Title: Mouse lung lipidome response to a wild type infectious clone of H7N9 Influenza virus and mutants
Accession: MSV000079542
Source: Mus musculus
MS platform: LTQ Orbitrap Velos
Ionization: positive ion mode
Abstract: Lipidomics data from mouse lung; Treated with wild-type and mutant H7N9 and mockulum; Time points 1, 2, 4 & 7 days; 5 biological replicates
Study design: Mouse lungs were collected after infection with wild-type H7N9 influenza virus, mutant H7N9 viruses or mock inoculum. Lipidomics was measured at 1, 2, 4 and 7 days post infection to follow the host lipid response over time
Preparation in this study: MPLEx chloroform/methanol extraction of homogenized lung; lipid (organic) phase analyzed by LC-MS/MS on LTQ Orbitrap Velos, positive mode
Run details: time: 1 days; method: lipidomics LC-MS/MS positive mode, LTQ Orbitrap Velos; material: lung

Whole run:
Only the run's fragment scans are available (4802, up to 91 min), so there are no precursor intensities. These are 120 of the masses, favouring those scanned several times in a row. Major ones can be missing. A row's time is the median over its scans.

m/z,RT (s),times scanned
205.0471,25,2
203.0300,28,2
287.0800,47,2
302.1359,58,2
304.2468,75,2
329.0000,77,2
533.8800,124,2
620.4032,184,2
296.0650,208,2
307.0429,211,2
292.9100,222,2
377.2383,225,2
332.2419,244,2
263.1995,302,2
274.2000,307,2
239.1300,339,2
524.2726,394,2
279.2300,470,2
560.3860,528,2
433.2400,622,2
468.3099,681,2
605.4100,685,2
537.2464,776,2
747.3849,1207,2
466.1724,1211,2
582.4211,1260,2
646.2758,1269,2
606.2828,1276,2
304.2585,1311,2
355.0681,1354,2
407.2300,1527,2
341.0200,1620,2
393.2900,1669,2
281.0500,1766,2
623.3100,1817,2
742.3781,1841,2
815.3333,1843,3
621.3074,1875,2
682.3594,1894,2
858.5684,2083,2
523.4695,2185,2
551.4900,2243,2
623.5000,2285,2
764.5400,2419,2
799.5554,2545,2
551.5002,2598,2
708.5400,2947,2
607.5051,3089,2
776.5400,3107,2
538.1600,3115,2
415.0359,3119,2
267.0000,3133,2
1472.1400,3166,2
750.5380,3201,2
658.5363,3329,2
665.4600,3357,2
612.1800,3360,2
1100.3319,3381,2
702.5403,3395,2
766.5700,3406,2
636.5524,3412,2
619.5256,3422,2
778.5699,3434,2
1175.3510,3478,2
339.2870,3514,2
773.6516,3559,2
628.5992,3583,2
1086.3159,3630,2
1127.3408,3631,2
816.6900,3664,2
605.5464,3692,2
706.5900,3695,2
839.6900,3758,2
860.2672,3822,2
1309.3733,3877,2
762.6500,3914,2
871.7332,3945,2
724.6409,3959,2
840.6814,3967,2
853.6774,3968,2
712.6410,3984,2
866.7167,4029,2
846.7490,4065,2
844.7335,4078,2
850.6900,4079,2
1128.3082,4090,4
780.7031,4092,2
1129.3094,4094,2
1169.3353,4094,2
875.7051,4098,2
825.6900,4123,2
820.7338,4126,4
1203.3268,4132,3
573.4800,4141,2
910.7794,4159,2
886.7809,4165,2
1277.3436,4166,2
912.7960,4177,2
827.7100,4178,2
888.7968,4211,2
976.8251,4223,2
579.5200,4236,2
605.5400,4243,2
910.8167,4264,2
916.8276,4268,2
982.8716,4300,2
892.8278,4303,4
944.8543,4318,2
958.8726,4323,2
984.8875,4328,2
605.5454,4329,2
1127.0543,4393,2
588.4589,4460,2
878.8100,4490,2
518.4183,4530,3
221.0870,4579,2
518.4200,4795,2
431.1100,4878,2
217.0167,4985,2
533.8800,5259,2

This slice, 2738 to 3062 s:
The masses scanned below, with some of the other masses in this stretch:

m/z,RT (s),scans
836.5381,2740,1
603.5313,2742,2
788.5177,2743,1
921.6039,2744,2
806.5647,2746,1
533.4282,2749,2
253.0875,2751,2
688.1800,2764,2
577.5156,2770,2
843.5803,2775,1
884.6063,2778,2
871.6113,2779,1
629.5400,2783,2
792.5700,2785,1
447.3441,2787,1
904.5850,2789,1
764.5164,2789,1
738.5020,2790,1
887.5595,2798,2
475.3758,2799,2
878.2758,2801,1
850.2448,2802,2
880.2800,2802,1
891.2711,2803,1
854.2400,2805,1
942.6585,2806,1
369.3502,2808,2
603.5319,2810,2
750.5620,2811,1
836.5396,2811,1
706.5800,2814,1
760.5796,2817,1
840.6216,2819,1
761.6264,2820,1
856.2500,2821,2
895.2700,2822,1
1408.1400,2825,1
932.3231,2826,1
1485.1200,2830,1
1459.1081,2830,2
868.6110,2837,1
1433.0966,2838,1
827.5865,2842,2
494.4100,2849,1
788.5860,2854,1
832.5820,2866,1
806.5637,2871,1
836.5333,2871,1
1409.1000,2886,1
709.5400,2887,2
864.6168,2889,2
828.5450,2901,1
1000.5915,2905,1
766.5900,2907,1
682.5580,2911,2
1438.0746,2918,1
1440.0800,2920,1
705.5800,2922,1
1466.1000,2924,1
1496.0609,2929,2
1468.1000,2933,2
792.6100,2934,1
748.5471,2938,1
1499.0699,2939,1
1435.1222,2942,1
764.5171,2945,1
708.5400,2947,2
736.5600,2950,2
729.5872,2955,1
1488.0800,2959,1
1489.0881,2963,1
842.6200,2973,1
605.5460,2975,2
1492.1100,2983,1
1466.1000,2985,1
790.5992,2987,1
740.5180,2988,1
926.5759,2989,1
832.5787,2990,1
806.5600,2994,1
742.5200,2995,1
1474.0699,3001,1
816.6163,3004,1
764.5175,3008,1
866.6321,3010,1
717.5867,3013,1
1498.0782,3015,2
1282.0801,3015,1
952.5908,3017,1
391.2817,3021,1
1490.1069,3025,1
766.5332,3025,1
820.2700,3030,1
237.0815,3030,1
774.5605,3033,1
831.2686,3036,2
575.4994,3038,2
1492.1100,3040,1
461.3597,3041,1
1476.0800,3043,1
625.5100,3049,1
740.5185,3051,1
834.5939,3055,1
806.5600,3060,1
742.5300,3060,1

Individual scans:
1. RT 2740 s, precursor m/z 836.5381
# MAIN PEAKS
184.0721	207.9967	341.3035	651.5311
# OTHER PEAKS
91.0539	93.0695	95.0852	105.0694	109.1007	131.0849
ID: Fragments are those of a phosphatidylserine. Mass fits PS 40:6, C46H78NO10P, as [M+H]+.
Fragment ions: 341.3035 = C21H41O3+; 131.0849 = C10H11+; 109.1007 = C8H13+; 105.0694 = C8H9+; 95.0852 = C7H11+; 93.0695 = C7H9+; 91.0539 = C7H7+

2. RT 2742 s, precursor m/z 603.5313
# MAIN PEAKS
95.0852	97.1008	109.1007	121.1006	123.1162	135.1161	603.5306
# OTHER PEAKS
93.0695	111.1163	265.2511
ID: Likely formula C39H72O5 ([M+H-H2O]+, ion C39H71O4+). Likely class: Glycerolipids.
Fragment ions: 603.5306 = C39H71O4+ precursor; 265.2511 = C18H33O+; 135.1161 = C10H15+; 123.1162 = C9H15+; 121.1006 = C9H13+; 111.1163 = C8H15+; 109.1007 = C8H13+; 97.1008 = C7H13+; 95.0852 = C7H11+; 93.0695 = C7H9+

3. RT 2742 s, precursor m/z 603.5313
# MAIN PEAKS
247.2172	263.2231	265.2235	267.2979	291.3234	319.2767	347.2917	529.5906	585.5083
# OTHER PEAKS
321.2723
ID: Best ion formula, uncertain: C39H71O4+. Much of the strong signal is not assigned to this ion.

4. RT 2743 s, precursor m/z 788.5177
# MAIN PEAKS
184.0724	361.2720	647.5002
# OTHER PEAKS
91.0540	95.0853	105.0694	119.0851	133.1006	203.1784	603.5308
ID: Ion formula C45H75NO8P+; adduct and structure open.
Fragment ions: 647.5002 = C43H67O4+; 603.5308 = C39H71O4+; 361.2720 = C23H37O3+; 203.1784 = C15H23+; 184.0724 = C5H15NO4P+; 133.1006 = C10H13+; 119.0851 = C9H11+; 105.0694 = C8H9+; 95.0853 = C7H11+; 91.0540 = C7H7+

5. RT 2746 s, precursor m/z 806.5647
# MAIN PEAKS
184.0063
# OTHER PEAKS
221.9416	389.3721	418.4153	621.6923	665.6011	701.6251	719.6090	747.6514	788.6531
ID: Best ion formula, uncertain: C46H81NO8P+.

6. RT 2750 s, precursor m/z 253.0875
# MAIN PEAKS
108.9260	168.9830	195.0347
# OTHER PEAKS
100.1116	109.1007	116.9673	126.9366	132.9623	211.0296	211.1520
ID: Fragments with one fitting formula: 109.1007 C8H13+.

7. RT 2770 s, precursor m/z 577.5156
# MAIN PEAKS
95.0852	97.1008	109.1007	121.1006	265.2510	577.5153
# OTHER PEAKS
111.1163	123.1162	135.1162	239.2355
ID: Ion formula C37H69O4+; adduct and structure open. Likely class: Glycerolipids.
Fragment ions: 577.5153 = C37H69O4+ precursor; 265.2510 = C18H33O+; 239.2355 = C16H31O+; 135.1162 = C10H15+; 123.1162 = C9H15+; 121.1006 = C9H13+; 111.1163 = C8H15+; 109.1007 = C8H13+; 97.1008 = C7H13+; 95.0852 = C7H11+

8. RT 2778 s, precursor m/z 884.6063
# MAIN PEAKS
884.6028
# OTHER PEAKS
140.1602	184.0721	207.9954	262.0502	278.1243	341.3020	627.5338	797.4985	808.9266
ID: Fragments are those of a phosphatidylcholine. Mass fits PC 44:9, C52H86NO8P, as [M+H]+.
Fragment ions: 884.6028 = C52H87NO8P+ precursor; 627.5338 = C41H71O4+; 341.3020 = C21H41O3+; 184.0721 = C5H15NO4P+

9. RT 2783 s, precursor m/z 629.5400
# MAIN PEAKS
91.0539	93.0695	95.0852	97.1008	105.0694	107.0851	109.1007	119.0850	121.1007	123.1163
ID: Fragments with one fitting formula: 123.1163 C9H15+, 121.1007 C9H13+, 119.0850 C9H11+, 109.1007 C8H13+, 107.0851 C8H11+, 105.0694 C8H9+, 97.1008 C7H13+, 95.0852 C7H11+, 93.0695 C7H9+, 91.0539 C7H7+. Tentative formulas, best first: C36H73N2O6+ 0.22.

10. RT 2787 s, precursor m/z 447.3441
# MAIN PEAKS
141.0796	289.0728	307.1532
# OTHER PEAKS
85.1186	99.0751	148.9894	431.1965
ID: Best ion formula, uncertain: C28H47O4+. Much of the strong signal is not assigned to this ion.

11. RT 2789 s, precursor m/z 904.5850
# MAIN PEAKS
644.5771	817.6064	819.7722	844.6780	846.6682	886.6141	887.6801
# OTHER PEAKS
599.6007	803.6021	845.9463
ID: Best ion formula, uncertain: C47H87NO13P+. Much of the strong signal is not assigned to this ion.

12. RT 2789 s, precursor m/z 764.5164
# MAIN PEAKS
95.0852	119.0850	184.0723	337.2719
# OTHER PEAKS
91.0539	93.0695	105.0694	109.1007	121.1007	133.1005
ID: Ion formula C43H75NO8P+; adduct and structure open.
Fragment ions: 337.2719 = C21H37O3+; 184.0723 = C5H15NO4P+; 133.1005 = C10H13+; 121.1007 = C9H13+; 119.0850 = C9H11+; 109.1007 = C8H13+; 105.0694 = C8H9+; 95.0852 = C7H11+; 93.0695 = C7H9+; 91.0539 = C7H7+

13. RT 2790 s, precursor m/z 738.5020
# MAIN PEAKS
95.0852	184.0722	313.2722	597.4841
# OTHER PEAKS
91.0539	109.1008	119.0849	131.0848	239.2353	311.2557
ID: Ion formula C41H73NO8P+; adduct and structure open. Likely class: Glycerophospholipids.
Fragment ions: 313.2722 = C19H37O3+; 311.2557 = C19H35O3+; 239.2353 = C16H31O+; 184.0722 = C5H15NO4P+; 131.0848 = C10H11+; 119.0849 = C9H11+; 109.1008 = C8H13+; 95.0852 = C7H11+; 91.0539 = C7H7+

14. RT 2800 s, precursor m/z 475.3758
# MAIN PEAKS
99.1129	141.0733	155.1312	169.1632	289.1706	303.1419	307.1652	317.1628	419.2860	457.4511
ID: Best ion formula, uncertain: C30H51O4+. A better scan would help confirm this. Much of the strong signal is not assigned to this ion.

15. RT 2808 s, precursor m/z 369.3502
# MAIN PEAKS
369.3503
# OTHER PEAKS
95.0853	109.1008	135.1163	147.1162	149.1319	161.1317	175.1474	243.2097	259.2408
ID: Ion formula C27H45+; adduct and structure open. Likely class: Steroids and steroid derivatives.
Fragment ions: 369.3503 = C27H45+ precursor; 259.2408 = C19H31+; 243.2097 = C18H27+; 175.1474 = C13H19+; 161.1317 = C12H17+; 149.1319 = C11H17+; 147.1162 = C11H15+; 135.1163 = C10H15+; 109.1008 = C8H13+; 95.0853 = C7H11+

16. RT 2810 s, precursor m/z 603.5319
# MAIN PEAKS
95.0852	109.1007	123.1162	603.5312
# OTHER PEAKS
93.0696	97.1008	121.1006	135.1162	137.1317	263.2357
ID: Likely formula C39H72O5 ([M+H-H2O]+, ion C39H71O4+). Likely class: Glycerolipids.
Fragment ions: 603.5312 = C39H71O4+ precursor; 263.2357 = C18H31O+; 137.1317 = C10H17+; 135.1162 = C10H15+; 123.1162 = C9H15+; 121.1006 = C9H13+; 109.1007 = C8H13+; 97.1008 = C7H13+; 95.0852 = C7H11+; 93.0696 = C7H9+

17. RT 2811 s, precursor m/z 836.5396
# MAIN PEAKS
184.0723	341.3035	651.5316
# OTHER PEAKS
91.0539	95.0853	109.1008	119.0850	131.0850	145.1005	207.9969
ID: Tentatively the lipid PS 40:6 (C46H78NO10P, [M+H]+).
Fragment ions: 341.3035 = C21H41O3+; 184.0723 = C5H15NO4P+; 145.1005 = C11H13+; 131.0850 = C10H11+; 119.0850 = C9H11+; 109.1008 = C8H13+; 95.0853 = C7H11+; 91.0539 = C7H7+

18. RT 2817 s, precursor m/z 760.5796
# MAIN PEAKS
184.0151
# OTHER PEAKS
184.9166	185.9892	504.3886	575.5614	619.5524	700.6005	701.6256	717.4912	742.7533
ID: Likely the lipid PC 34:1 (C42H82NO8P, [M+H]+).
Fragment ions: 184.0151 = C7H7NO3P+

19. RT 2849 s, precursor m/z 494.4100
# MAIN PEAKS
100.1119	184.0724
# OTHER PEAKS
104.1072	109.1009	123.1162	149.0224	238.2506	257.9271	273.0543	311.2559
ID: Fragments with one fitting formula: 123.1162 C9H15+, 109.1009 C8H13+, 104.1072 C5H14NO+, 100.1119 C6H14N+.

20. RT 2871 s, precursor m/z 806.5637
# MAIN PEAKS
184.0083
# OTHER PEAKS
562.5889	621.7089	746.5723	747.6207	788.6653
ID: Best ion formula, uncertain: C46H81NO8P+. This ion alone may not settle the call.

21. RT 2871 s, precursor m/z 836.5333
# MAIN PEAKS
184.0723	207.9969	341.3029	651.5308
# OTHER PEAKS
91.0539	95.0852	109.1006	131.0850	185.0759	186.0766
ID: Lipid PS 40:6 (C46H78NO10P, [M+H]+); chains and positions are not fixed.
Fragment ions: 341.3029 = C21H41O3+; 184.0723 = C5H15NO4P+; 131.0850 = C10H11+; 109.1006 = C8H13+; 95.0852 = C7H11+; 91.0539 = C7H7+

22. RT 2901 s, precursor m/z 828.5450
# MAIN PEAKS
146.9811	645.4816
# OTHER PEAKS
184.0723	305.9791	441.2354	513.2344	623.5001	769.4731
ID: Likely formula C46H80NO8P ([M+Na]+, ion C46H80NNaO8P+).
Fragment ions: 769.4731 = C43H71NaO8P+ (loss of C3H9N); 146.9811 = C2H5NaO4P+

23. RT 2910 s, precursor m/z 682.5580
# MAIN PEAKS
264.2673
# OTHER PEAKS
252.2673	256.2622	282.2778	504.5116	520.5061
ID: Likely formula C40H77NO8 ([M+H-H2O]+, ion C40H76NO7+).
Fragment ions: 282.2778 = C18H36NO+; 264.2673 = C18H34N+; 252.2673 = C17H34N+

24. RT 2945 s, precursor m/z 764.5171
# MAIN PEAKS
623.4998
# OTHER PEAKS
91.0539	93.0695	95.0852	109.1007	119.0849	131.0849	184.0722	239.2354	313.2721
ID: Ion formula C43H75NO8P+; adduct and structure open.
Fragment ions: 623.4998 = C41H67O4+; 313.2721 = C19H37O3+; 239.2354 = C16H31O+; 184.0722 = C5H15NO4P+; 131.0849 = C10H11+; 119.0849 = C9H11+; 109.1007 = C8H13+; 95.0852 = C7H11+; 93.0695 = C7H9+; 91.0539 = C7H7+

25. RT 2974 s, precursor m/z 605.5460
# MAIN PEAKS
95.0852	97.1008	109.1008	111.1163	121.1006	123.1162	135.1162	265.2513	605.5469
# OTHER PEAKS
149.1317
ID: Likely formula C39H74O5 ([M+H-H2O]+, ion C39H73O4+). Likely class: Glycerolipids.
Fragment ions: 605.5469 = C39H73O4+ precursor; 265.2513 = C18H33O+; 149.1317 = C11H17+; 135.1162 = C10H15+; 123.1162 = C9H15+; 121.1006 = C9H13+; 111.1163 = C8H15+; 109.1008 = C8H13+; 97.1008 = C7H13+; 95.0852 = C7H11+

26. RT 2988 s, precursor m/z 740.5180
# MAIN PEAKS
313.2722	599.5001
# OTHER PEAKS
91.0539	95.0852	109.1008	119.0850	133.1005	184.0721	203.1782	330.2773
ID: Ion formula C41H75NO8P+; adduct and structure open.
Fragment ions: 599.5001 = C39H67O4+; 330.2773 = C22H36NO+; 313.2722 = C19H37O3+; 203.1782 = C15H23+; 184.0721 = C5H15NO4P+; 133.1005 = C10H13+; 119.0850 = C9H11+; 109.1008 = C8H13+; 95.0852 = C7H11+; 91.0539 = C7H7+

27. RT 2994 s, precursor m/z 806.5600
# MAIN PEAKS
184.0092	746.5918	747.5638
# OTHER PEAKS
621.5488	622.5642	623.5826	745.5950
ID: Best ion formula, uncertain: C46H81NO8P+. A better scan would help confirm this.

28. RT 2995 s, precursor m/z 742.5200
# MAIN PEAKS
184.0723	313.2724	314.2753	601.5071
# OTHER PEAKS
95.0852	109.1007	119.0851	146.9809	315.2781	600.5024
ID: Fragments with one fitting formula: 119.0851 C9H11+, 109.1007 C8H13+, 95.0852 C7H11+.

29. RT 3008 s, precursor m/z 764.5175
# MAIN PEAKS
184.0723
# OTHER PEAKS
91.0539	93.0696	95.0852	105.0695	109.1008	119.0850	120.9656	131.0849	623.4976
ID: Ion formula C43H75NO8P+; adduct and structure open. Likely class: Glycerophospholipids.
Fragment ions: 184.0723 = C5H15NO4P+; 131.0849 = C10H11+; 119.0850 = C9H11+; 109.1008 = C8H13+; 105.0695 = C8H9+; 95.0852 = C7H11+; 93.0696 = C7H9+; 91.0539 = C7H7+

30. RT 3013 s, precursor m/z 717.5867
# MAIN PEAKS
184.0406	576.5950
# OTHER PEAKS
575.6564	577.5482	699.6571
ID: Best ion formula, uncertain: C40H82N2O6P+. A better scan would help confirm this.

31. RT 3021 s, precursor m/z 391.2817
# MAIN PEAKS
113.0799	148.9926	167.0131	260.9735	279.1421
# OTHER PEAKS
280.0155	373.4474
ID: Best ion formula, uncertain: C24H39O4+. A better scan would help confirm this. Much of the strong signal is not assigned to this ion.

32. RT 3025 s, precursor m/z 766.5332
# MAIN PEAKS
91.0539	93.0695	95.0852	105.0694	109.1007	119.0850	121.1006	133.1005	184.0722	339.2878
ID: Ion formula C43H77NO8P+; adduct and structure open. Likely class: Glycerophospholipids.
Fragment ions: 339.2878 = C21H39O3+; 184.0722 = C5H15NO4P+; 133.1005 = C10H13+; 121.1006 = C9H13+; 119.0850 = C9H11+; 109.1007 = C8H13+; 105.0694 = C8H9+; 95.0852 = C7H11+; 93.0695 = C7H9+; 91.0539 = C7H7+

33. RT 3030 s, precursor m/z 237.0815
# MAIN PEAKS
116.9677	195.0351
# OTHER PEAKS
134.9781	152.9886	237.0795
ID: Likely inorganic or metal-containing ion.

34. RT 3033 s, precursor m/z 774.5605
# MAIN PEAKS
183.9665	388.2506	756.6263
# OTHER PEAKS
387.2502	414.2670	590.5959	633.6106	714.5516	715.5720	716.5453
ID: Best ion formula, uncertain: C42H81NO9P+. Much of the strong signal is not assigned to this ion.

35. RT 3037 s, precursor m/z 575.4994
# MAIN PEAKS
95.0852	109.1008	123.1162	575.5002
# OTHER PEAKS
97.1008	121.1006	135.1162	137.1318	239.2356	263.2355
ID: Ion formula C37H67O4+; adduct and structure open. Likely class: Glycerolipids.
Fragment ions: 575.5002 = C37H67O4+ precursor; 263.2355 = C18H31O+; 239.2356 = C16H31O+; 137.1318 = C10H17+; 135.1162 = C10H15+; 123.1162 = C9H15+; 121.1006 = C9H13+; 109.1008 = C8H13+; 97.1008 = C7H13+; 95.0852 = C7H11+

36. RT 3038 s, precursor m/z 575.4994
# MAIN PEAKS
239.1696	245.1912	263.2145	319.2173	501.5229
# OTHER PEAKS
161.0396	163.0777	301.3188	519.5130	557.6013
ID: Ion formula C37H67O4+; adduct and structure open. A better scan would help confirm this. Much of the strong signal is not assigned to this ion.

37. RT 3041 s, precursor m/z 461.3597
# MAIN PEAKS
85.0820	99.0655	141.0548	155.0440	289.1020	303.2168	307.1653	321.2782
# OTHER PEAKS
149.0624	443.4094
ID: Ion formula C29H49O4+; adduct and structure open. A better scan would help confirm this. Much of the strong signal is not assigned to this ion.

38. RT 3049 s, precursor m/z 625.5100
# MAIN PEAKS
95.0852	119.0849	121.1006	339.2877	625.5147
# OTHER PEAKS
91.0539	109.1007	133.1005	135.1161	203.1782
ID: Fragments with one fitting formula: 135.1161 C10H15+, 133.1005 C10H13+, 121.1006 C9H13+, 119.0849 C9H11+, 109.1007 C8H13+, 95.0852 C7H11+, 91.0539 C7H7+. Tentative formulas, best first: C36H69N2O6+ 0.22.

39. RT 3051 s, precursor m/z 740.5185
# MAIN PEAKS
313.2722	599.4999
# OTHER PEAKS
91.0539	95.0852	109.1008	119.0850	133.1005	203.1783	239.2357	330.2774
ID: Ion formula C41H75NO8P+; adduct and structure open. Likely class: Glycerophospholipids.
Fragment ions: 599.4999 = C39H67O4+; 330.2774 = C22H36NO+; 313.2722 = C19H37O3+; 239.2357 = C16H31O+; 203.1783 = C15H23+; 133.1005 = C10H13+; 119.0850 = C9H11+; 109.1008 = C8H13+; 95.0852 = C7H11+; 91.0539 = C7H7+

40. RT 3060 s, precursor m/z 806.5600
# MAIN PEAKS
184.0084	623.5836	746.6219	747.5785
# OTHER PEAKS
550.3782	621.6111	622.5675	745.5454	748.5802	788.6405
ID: Best ion formula, uncertain: C46H81NO8P+. A better scan would help confirm this.

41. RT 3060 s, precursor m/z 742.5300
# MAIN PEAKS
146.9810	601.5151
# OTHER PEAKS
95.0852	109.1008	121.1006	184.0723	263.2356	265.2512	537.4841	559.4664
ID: Ion formula C41H77NO8P+; adduct and structure open. Likely class: Glycerophospholipids.
Fragment ions: 601.5151 = C39H69O4+; 537.4841 = C34H65O4+; 265.2512 = C18H33O+; 263.2356 = C18H31O+; 184.0723 = C5H15NO4P+; 121.1006 = C9H13+; 109.1008 = C8H13+; 95.0852 = C7H11+

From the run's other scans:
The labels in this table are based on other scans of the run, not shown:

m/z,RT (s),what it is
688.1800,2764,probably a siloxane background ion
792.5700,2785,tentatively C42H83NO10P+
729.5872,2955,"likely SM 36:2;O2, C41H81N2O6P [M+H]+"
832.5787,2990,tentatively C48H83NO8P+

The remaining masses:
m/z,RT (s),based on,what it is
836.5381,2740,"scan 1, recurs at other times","PS 40:6, C46H78NO10P [M+H]+ (perhaps background, or a peak's tail)"
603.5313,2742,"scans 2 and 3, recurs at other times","probably C39H72O5 [M+H-H2O]+ (perhaps background, or a peak's tail)"
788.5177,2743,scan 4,C45H75NO8P+
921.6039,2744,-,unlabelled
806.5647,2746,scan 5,tentatively C46H81NO8P+
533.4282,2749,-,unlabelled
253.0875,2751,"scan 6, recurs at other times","unlabelled (perhaps background, or a peak's tail)"
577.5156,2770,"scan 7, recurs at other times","C37H69O4+ (perhaps background, or a peak's tail)"
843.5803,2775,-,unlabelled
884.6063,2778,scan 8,"PC 44:9, C52H86NO8P [M+H]+"
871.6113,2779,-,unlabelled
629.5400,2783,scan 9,unlabelled
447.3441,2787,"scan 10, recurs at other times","tentatively C28H47O4+ (the spectrum may be mixed) (perhaps background, or a peak's tail)"
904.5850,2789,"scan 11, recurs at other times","tentatively C47H87NO13P+ (the spectrum may be mixed) (perhaps background, or a peak's tail)"
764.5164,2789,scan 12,C43H75NO8P+
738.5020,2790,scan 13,C41H73NO8P+
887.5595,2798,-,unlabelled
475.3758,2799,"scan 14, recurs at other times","tentatively C30H51O4+ (the spectrum may be mixed) (perhaps background, or a peak's tail)"
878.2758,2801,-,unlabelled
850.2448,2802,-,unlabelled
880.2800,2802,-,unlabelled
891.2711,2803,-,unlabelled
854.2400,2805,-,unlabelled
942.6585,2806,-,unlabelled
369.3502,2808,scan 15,C27H45+
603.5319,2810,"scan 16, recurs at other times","probably C39H72O5 [M+H-H2O]+ (perhaps background, or a peak's tail)"
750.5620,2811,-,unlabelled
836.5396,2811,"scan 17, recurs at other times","tentatively PS 40:6, C46H78NO10P [M+H]+ (perhaps background, or a peak's tail)"
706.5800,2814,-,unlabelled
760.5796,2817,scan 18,"likely PC 34:1, C42H82NO8P [M+H]+"
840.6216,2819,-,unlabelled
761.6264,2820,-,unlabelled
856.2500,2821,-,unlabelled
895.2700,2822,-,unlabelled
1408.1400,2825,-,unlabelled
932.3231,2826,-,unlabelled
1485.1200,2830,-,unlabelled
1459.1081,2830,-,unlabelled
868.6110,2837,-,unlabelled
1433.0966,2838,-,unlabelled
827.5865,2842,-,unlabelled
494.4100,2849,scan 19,unlabelled
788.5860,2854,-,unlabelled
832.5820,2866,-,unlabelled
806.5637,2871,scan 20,tentatively C46H81NO8P+
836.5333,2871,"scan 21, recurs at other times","PS 40:6, C46H78NO10P [M+H]+ (perhaps background, or a peak's tail)"
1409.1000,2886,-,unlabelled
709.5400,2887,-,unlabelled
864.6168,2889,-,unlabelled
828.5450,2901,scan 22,probably C46H80NO8P [M+Na]+
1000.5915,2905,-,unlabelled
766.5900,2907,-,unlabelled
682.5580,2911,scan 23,probably C40H77NO8 [M+H-H2O]+
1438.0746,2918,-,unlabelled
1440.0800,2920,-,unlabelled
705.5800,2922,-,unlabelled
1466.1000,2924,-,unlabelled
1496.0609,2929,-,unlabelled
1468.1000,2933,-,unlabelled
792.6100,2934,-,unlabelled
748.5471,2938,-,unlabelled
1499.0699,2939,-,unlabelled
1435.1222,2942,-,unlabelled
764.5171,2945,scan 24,C43H75NO8P+
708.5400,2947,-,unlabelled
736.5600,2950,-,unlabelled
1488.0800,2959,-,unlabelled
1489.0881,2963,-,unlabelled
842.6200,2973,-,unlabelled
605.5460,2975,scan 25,probably C39H74O5 [M+H-H2O]+
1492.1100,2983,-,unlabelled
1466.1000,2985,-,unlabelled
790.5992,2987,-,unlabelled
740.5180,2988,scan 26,C41H75NO8P+
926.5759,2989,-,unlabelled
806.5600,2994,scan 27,tentatively C46H81NO8P+
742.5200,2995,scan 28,unlabelled
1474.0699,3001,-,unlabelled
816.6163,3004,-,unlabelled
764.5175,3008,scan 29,C43H75NO8P+
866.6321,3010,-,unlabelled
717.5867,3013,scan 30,tentatively C40H82N2O6P+
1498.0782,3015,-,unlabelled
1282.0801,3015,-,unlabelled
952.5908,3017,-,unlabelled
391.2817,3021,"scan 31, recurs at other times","tentatively C24H39O4+ (the spectrum may be mixed) (perhaps background, or a peak's tail)"
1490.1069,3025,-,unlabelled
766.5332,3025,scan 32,C43H77NO8P+
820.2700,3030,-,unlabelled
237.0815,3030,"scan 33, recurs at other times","probably an inorganic or metal-containing ion (perhaps background, or a peak's tail)"
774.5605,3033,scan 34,tentatively C42H81NO9P+ (the spectrum may be mixed)
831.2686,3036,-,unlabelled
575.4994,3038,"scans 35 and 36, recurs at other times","C37H67O4+ (perhaps background, or a peak's tail)"
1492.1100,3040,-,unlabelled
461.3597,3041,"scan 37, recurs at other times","probably C29H49O4+ (the spectrum may be mixed) (perhaps background, or a peak's tail)"
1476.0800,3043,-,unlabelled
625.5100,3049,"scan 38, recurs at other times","unlabelled (perhaps background, or a peak's tail)"
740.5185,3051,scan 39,C41H75NO8P+
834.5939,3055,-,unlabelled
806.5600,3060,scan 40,tentatively C46H81NO8P+
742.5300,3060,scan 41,C41H77NO8P+